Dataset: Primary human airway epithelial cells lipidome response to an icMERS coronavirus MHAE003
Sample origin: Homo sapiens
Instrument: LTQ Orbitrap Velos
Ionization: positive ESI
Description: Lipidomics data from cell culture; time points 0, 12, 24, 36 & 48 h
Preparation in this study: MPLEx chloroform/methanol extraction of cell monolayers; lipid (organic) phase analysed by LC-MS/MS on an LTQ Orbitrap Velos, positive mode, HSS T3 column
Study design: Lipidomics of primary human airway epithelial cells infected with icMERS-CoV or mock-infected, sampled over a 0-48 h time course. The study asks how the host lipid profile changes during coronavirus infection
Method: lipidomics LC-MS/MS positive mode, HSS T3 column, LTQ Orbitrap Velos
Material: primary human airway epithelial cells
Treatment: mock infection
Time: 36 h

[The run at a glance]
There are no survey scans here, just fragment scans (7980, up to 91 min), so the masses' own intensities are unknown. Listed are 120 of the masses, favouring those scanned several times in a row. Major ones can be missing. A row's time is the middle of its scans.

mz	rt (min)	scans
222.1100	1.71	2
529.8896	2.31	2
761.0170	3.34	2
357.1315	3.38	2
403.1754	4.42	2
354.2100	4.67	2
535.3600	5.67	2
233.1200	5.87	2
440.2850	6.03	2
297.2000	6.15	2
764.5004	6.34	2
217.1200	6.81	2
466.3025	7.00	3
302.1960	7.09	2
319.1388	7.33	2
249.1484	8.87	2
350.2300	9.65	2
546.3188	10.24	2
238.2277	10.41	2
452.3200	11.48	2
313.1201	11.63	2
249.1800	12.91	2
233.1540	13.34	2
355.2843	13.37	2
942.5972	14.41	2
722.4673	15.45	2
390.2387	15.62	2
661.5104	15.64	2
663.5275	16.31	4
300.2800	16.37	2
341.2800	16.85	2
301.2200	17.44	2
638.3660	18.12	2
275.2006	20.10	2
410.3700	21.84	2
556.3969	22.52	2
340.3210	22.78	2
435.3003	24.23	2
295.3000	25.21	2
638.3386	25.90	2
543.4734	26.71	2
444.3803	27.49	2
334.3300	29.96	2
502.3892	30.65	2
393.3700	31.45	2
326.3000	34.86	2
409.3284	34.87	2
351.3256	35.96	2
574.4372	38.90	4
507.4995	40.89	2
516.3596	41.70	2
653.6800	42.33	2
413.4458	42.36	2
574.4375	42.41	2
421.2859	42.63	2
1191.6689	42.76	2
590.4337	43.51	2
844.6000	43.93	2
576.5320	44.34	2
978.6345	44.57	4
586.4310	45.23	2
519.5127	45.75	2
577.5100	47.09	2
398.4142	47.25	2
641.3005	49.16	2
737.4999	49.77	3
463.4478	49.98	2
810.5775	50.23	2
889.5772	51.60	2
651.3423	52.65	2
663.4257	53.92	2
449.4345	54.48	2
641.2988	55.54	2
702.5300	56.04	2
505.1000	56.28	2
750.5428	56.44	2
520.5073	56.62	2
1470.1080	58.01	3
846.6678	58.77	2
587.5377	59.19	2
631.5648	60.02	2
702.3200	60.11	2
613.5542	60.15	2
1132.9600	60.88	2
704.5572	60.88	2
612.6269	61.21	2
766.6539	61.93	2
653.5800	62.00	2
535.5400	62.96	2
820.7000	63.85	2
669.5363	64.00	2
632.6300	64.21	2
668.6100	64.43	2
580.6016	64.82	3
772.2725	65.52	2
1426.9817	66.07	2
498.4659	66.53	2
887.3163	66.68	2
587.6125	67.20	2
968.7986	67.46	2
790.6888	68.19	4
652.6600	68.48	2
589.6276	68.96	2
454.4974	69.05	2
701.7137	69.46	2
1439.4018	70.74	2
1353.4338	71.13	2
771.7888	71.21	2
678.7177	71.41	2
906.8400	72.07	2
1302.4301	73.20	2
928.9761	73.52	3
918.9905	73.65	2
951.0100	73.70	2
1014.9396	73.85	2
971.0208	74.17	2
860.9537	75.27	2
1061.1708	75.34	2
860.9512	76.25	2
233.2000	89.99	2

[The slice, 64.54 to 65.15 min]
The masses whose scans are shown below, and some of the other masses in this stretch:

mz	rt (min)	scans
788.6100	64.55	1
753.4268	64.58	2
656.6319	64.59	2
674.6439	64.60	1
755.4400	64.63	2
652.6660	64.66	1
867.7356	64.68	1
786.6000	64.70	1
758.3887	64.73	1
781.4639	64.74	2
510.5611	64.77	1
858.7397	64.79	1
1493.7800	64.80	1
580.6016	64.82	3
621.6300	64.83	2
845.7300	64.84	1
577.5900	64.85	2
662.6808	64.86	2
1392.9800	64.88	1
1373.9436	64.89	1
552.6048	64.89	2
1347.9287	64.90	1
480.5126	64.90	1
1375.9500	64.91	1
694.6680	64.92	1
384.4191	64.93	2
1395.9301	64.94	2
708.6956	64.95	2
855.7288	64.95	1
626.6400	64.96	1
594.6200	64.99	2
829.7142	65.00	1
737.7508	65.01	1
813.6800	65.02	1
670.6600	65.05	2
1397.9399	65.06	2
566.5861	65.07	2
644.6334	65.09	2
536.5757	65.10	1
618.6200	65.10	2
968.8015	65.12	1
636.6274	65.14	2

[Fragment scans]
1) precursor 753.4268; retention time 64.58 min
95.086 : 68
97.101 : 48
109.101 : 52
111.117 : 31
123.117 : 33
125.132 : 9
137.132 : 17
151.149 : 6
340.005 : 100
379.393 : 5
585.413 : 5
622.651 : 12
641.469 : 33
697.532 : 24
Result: Fragments with one fitting formula: 151.149 C11H19+, 137.132 C10H17+, 125.132 C9H17+, 123.117 C9H15+, 111.117 C8H15+, 109.101 C8H13+, 97.101 C7H13+, 95.086 C7H11+. No formula scored well. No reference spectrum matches.

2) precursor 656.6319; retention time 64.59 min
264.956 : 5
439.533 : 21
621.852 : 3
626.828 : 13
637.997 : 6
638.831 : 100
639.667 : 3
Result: Ion formula probably C44H82NO2+. A better scan would help confirm this. Some main peaks are unassigned, so the spectrum may be mixed.

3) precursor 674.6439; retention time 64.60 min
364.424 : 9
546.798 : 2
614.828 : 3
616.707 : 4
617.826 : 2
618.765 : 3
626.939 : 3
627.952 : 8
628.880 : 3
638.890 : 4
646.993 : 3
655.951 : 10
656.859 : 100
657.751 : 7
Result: Reads as inorganic or metal-containing ion.

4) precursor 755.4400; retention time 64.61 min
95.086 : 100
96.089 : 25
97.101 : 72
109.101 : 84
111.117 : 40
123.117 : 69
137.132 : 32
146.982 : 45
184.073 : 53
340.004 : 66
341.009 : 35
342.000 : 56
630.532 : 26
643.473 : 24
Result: Fragments with one fitting formula: 137.132 C10H17+, 123.117 C9H15+, 111.117 C8H15+, 109.101 C8H13+, 97.101 C7H13+, 95.086 C7H11+. No formula scored well. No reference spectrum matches.

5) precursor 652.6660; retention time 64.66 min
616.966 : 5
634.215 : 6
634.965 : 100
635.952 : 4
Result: Reads as inorganic or metal-containing ion.

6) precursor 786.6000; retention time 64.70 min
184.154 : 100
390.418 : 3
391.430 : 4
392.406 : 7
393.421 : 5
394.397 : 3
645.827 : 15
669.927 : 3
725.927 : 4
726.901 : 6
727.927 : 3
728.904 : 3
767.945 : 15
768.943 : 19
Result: Ion formula probably C44H85NO8P+. Some main peaks are unassigned, so the spectrum may be mixed.

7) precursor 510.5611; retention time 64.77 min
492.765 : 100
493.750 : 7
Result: Ion formula C34H72NO+; adduct and structure open. A better scan would help confirm this.

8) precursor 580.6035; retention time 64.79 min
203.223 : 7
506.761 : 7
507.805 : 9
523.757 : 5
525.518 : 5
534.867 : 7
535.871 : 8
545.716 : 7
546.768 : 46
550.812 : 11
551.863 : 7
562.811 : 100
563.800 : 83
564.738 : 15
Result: Reads as inorganic or metal-containing ion.

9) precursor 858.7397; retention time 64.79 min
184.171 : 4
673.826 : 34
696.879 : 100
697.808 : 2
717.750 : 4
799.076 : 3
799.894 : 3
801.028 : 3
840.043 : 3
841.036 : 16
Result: Ion formula probably C50H100NO9+. Some main peaks are unassigned, so the spectrum may be mixed.

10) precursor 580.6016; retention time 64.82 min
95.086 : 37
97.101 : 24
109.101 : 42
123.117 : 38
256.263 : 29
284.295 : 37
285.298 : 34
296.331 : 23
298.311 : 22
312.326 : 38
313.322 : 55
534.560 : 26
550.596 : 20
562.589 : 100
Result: Likely formula C38H77NO2 ([M+H]+, ion C38H78NO2+).
Peak formulas, by exact mass: 95.086 = C7H11+; 97.101 = C7H13+; 109.101 = C8H13+; 123.117 = C9H15+; 256.263 = C16H34NO+; 284.295 = C18H38NO+; 296.331 = C20H42N+; 298.311 = C19H40NO+; 312.326 = C20H42NO+; 534.560 = C36H72NO+ (C2H6O lost); 562.589 = C38H76NO+ (H2O lost)

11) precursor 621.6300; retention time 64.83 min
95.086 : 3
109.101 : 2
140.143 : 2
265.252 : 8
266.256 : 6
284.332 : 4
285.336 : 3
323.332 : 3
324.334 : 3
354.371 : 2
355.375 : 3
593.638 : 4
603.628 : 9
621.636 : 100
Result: Losses from the precursor: CO to 593.638. Fragments with one fitting formula: 140.143 C9H18N+, 109.101 C8H13+, 95.086 C7H11+. No formula scored well. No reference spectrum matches.

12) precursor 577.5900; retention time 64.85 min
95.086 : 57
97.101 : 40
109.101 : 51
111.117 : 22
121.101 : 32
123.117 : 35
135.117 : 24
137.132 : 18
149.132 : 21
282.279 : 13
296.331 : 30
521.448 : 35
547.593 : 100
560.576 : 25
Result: Likely formula C39H76O2 ([M+H]+, ion C39H77O2+).
Peak formulas, by exact mass: 95.086 = C7H11+; 97.101 = C7H13+; 109.101 = C8H13+; 111.117 = C8H15+; 121.101 = C9H13+; 123.117 = C9H15+; 135.117 = C10H15+; 137.132 = C10H17+; 149.132 = C11H17+

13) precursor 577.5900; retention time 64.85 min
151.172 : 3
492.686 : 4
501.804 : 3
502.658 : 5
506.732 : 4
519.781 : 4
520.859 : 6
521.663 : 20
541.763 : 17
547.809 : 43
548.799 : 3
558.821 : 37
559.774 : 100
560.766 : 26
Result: Reads as inorganic or metal-containing ion.

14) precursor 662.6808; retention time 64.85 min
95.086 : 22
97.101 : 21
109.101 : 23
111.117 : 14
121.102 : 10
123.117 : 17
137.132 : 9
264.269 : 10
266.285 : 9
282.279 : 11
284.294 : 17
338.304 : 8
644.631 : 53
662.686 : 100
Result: Fragments with one fitting formula: 137.132 C10H17+, 123.117 C9H15+, 121.102 C9H13+, 111.117 C8H15+, 109.101 C8H13+, 97.101 C7H13+, 95.086 C7H11+. No formula scored well. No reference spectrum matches.

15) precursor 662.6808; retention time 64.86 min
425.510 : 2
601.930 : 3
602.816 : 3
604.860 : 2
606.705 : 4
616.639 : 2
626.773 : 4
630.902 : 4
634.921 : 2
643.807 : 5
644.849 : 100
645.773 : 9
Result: Reads as inorganic or metal-containing ion.

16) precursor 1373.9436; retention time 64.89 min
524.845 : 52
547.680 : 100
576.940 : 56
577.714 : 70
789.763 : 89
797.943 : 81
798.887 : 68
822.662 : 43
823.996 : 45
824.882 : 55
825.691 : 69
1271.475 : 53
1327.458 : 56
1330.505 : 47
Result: Ion formula probably C75H139O17P2+. Another ion of the same compound would help confirm this. Some main peaks are unassigned, so the spectrum may be mixed.

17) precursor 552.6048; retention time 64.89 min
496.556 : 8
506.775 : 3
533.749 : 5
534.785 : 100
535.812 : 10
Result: Reads as inorganic or metal-containing ion.

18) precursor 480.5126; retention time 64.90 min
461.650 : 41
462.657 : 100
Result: Ion formula probably C32H66NO+. A better scan would help confirm this.

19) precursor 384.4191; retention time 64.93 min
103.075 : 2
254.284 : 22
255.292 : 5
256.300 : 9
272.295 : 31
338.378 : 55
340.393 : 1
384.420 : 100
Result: Ion formula C25H54NO+; adduct and structure open. Class: Organonitrogen compounds.
Peak formulas, by exact mass: 254.284 = C17H36N+; 256.300 = C17H38N+; 272.295 = C17H38NO+; 338.378 = C23H48N+ (C2H6O lost); 384.420 = precursor

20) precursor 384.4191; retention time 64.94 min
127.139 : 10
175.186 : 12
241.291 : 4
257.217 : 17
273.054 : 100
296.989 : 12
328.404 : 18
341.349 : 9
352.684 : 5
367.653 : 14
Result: Ion formula C25H54NO+; adduct and structure open. A better scan would help confirm this. Some main peaks are unassigned, so the spectrum may be mixed.

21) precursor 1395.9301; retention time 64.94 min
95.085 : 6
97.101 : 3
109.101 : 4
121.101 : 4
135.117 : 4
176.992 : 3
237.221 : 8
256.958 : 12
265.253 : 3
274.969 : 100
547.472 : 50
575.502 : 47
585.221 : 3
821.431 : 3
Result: Likely formula C75H138O17P2 ([M+Na]+, ion C75H138NaO17P2+). Class: Glycerophospholipids.
Peak formulas, by exact mass: 95.085 = C7H11+; 121.101 = C9H13+; 135.117 = C10H15+; 237.221 = C16H29O+; 256.958 = C3H8NaO8P2+; 274.969 = C3H10NaO9P2+

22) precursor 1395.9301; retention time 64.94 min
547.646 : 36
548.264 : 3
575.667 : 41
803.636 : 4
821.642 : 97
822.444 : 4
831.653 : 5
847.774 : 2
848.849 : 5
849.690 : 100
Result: Ion formula probably C75H138NaO17P2+. A better scan would help confirm this. Some main peaks are unassigned, so the spectrum may be mixed.

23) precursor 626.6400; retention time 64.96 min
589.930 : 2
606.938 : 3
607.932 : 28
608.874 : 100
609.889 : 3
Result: Reads as inorganic or metal-containing ion.

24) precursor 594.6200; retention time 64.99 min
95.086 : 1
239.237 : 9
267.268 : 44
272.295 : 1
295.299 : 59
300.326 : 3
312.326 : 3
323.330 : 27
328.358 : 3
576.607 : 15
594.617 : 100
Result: Formula candidates: C39H80NO2+, score 0.90. If right, neutral C39H79NO2, [M+H]+. If C39H80NO2+: fragment formulas: 576.607 C39H78NO+, 328.358 C21H46NO+, 323.330 C22H43O+, 312.326 C20H42NO+, 300.326 C19H42NO+, 295.299 C20H39O+, 267.268 C18H35O+, 239.237 C16H31O+. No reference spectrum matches.

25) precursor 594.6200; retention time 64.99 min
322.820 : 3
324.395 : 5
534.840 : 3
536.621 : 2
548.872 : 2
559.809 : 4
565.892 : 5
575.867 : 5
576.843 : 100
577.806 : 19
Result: Reads as inorganic or metal-containing ion.

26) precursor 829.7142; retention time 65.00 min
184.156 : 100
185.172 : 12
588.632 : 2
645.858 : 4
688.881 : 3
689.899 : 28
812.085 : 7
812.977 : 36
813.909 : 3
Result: Tentatively the lipid SM 43:1;O2 (C48H97N2O6P, [M+H]+).

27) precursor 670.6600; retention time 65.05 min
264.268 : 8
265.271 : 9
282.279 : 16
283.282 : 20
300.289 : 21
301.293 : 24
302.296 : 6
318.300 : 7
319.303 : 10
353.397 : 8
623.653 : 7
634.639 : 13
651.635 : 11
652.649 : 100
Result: Losses from the precursor: H2O to 652.649, 2 H2O to 634.639. No formula scored well. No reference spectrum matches.

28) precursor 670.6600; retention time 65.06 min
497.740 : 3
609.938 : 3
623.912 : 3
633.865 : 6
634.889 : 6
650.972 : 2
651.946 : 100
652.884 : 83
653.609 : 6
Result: Ion formula probably C42H86NO4+. What was isolated is the M+2 isotope of that ion.

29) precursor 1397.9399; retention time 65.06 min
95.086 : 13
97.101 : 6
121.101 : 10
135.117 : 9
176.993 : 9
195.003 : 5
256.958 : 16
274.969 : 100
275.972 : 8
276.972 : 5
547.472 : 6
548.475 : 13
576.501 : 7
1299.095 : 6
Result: Ion formula probably C75H138NaO17P2+. What was isolated is the M+2 isotope of that ion.

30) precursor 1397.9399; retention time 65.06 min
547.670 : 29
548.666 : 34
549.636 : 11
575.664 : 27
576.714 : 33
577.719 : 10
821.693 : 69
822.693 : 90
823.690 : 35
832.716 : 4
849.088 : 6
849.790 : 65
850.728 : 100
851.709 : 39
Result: Ion formula probably C75H138NaO17P2+. What was isolated is the M+2 isotope of that ion.

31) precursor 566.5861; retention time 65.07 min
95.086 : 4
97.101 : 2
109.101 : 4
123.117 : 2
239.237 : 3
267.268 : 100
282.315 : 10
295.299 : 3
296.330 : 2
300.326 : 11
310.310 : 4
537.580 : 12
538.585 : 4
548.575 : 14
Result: Likely formula C37H75NO2 ([M+H]+, ion C37H76NO2+).
Peak formulas, by exact mass: 267.268 = C18H35O+; 282.315 = C19H40N+; 300.326 = C19H42NO+; 548.575 = C37H74NO+ (H2O lost)

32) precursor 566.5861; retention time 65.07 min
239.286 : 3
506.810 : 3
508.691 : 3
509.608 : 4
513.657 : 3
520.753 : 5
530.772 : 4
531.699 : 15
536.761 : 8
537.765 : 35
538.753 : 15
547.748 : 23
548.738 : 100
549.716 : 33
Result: Reads as inorganic or metal-containing ion.

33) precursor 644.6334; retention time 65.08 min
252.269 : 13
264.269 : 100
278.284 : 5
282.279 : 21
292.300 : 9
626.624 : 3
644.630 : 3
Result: Lipid: Cer 18:1;O2/25:1 (C43H83NO3, [M+H-H2O]+).
Peak formulas, by exact mass: 252.269 = C17H34N+; 264.269 = C18H34N+; 278.284 = C19H36N+; 282.279 = C18H36NO+; 292.300 = C20H38N+; 644.630 = precursor

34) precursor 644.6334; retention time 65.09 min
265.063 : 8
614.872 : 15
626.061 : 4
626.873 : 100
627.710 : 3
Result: Ion formula C43H82NO2+; adduct and structure open. A better scan would help confirm this. Some main peaks are unassigned, so the spectrum may be mixed.

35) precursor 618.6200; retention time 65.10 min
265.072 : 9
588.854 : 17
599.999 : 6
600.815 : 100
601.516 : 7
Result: Reads as inorganic or metal-containing ion.

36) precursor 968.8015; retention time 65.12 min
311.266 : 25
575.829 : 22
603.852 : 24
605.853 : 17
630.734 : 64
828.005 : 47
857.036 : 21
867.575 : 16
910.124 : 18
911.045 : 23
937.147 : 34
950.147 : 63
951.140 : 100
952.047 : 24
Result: Ion formula probably C57H111NO8P+. A better scan would help confirm this. Some main peaks are unassigned, so the spectrum may be mixed.

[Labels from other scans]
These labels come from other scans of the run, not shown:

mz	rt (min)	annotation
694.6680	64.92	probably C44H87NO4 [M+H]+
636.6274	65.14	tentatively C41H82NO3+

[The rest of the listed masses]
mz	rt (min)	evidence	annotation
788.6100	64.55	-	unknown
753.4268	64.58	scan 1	unknown
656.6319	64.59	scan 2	tentatively C44H82NO2+ (the spectrum may be mixed)
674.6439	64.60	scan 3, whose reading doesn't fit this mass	unknown
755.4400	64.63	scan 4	unknown
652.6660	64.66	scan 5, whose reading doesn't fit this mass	unknown
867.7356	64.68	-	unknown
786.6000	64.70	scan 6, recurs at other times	tentatively C44H85NO8P+ (the spectrum may be mixed) (perhaps background, or a peak's tail)
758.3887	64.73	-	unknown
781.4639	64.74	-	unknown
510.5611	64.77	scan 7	probably C34H72NO+
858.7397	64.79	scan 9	tentatively C50H100NO9+ (the spectrum may be mixed)
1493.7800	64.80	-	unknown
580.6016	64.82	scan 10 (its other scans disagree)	probably C38H77NO2 [M+H]+
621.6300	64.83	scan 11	unknown
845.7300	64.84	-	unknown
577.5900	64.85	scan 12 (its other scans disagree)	probably C39H76O2 [M+H]+
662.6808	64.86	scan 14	unknown
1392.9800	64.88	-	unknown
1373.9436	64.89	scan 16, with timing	probably [M+H]+ of the molecule that gives 1395.9301 (C75H138O17P2)
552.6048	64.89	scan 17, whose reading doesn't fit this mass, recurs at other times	unknown (perhaps background, or a peak's tail)
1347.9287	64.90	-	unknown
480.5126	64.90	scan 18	tentatively C32H66NO+
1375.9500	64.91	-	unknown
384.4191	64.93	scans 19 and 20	C25H54NO+
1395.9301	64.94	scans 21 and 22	probably C75H138O17P2 [M+Na]+
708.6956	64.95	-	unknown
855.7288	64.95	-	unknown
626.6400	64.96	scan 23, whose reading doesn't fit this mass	unknown
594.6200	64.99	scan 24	unknown
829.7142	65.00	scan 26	tentatively SM 43:1;O2, C48H97N2O6P [M+H]+
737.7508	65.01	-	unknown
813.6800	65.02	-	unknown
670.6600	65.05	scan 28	perhaps an isotope peak of C42H86NO4+
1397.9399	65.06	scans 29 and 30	perhaps an isotope peak of C75H138NaO17P2+
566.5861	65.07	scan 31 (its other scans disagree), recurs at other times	probably C37H75NO2 [M+H]+ (perhaps background, or a peak's tail)
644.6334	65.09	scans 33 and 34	Cer 18:1;O2/25:1, C43H83NO3 [M+H-H2O]+
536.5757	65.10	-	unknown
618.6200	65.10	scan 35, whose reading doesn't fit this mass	unknown
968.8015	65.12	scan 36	tentatively C57H111NO8P+ (the spectrum may be mixed)

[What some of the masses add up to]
- At 64.94 min, 2 masses probably come from one molecule, C75H138O17P2: 1395.9301 [M+Na]+ and 1373.9436 [M+H]+.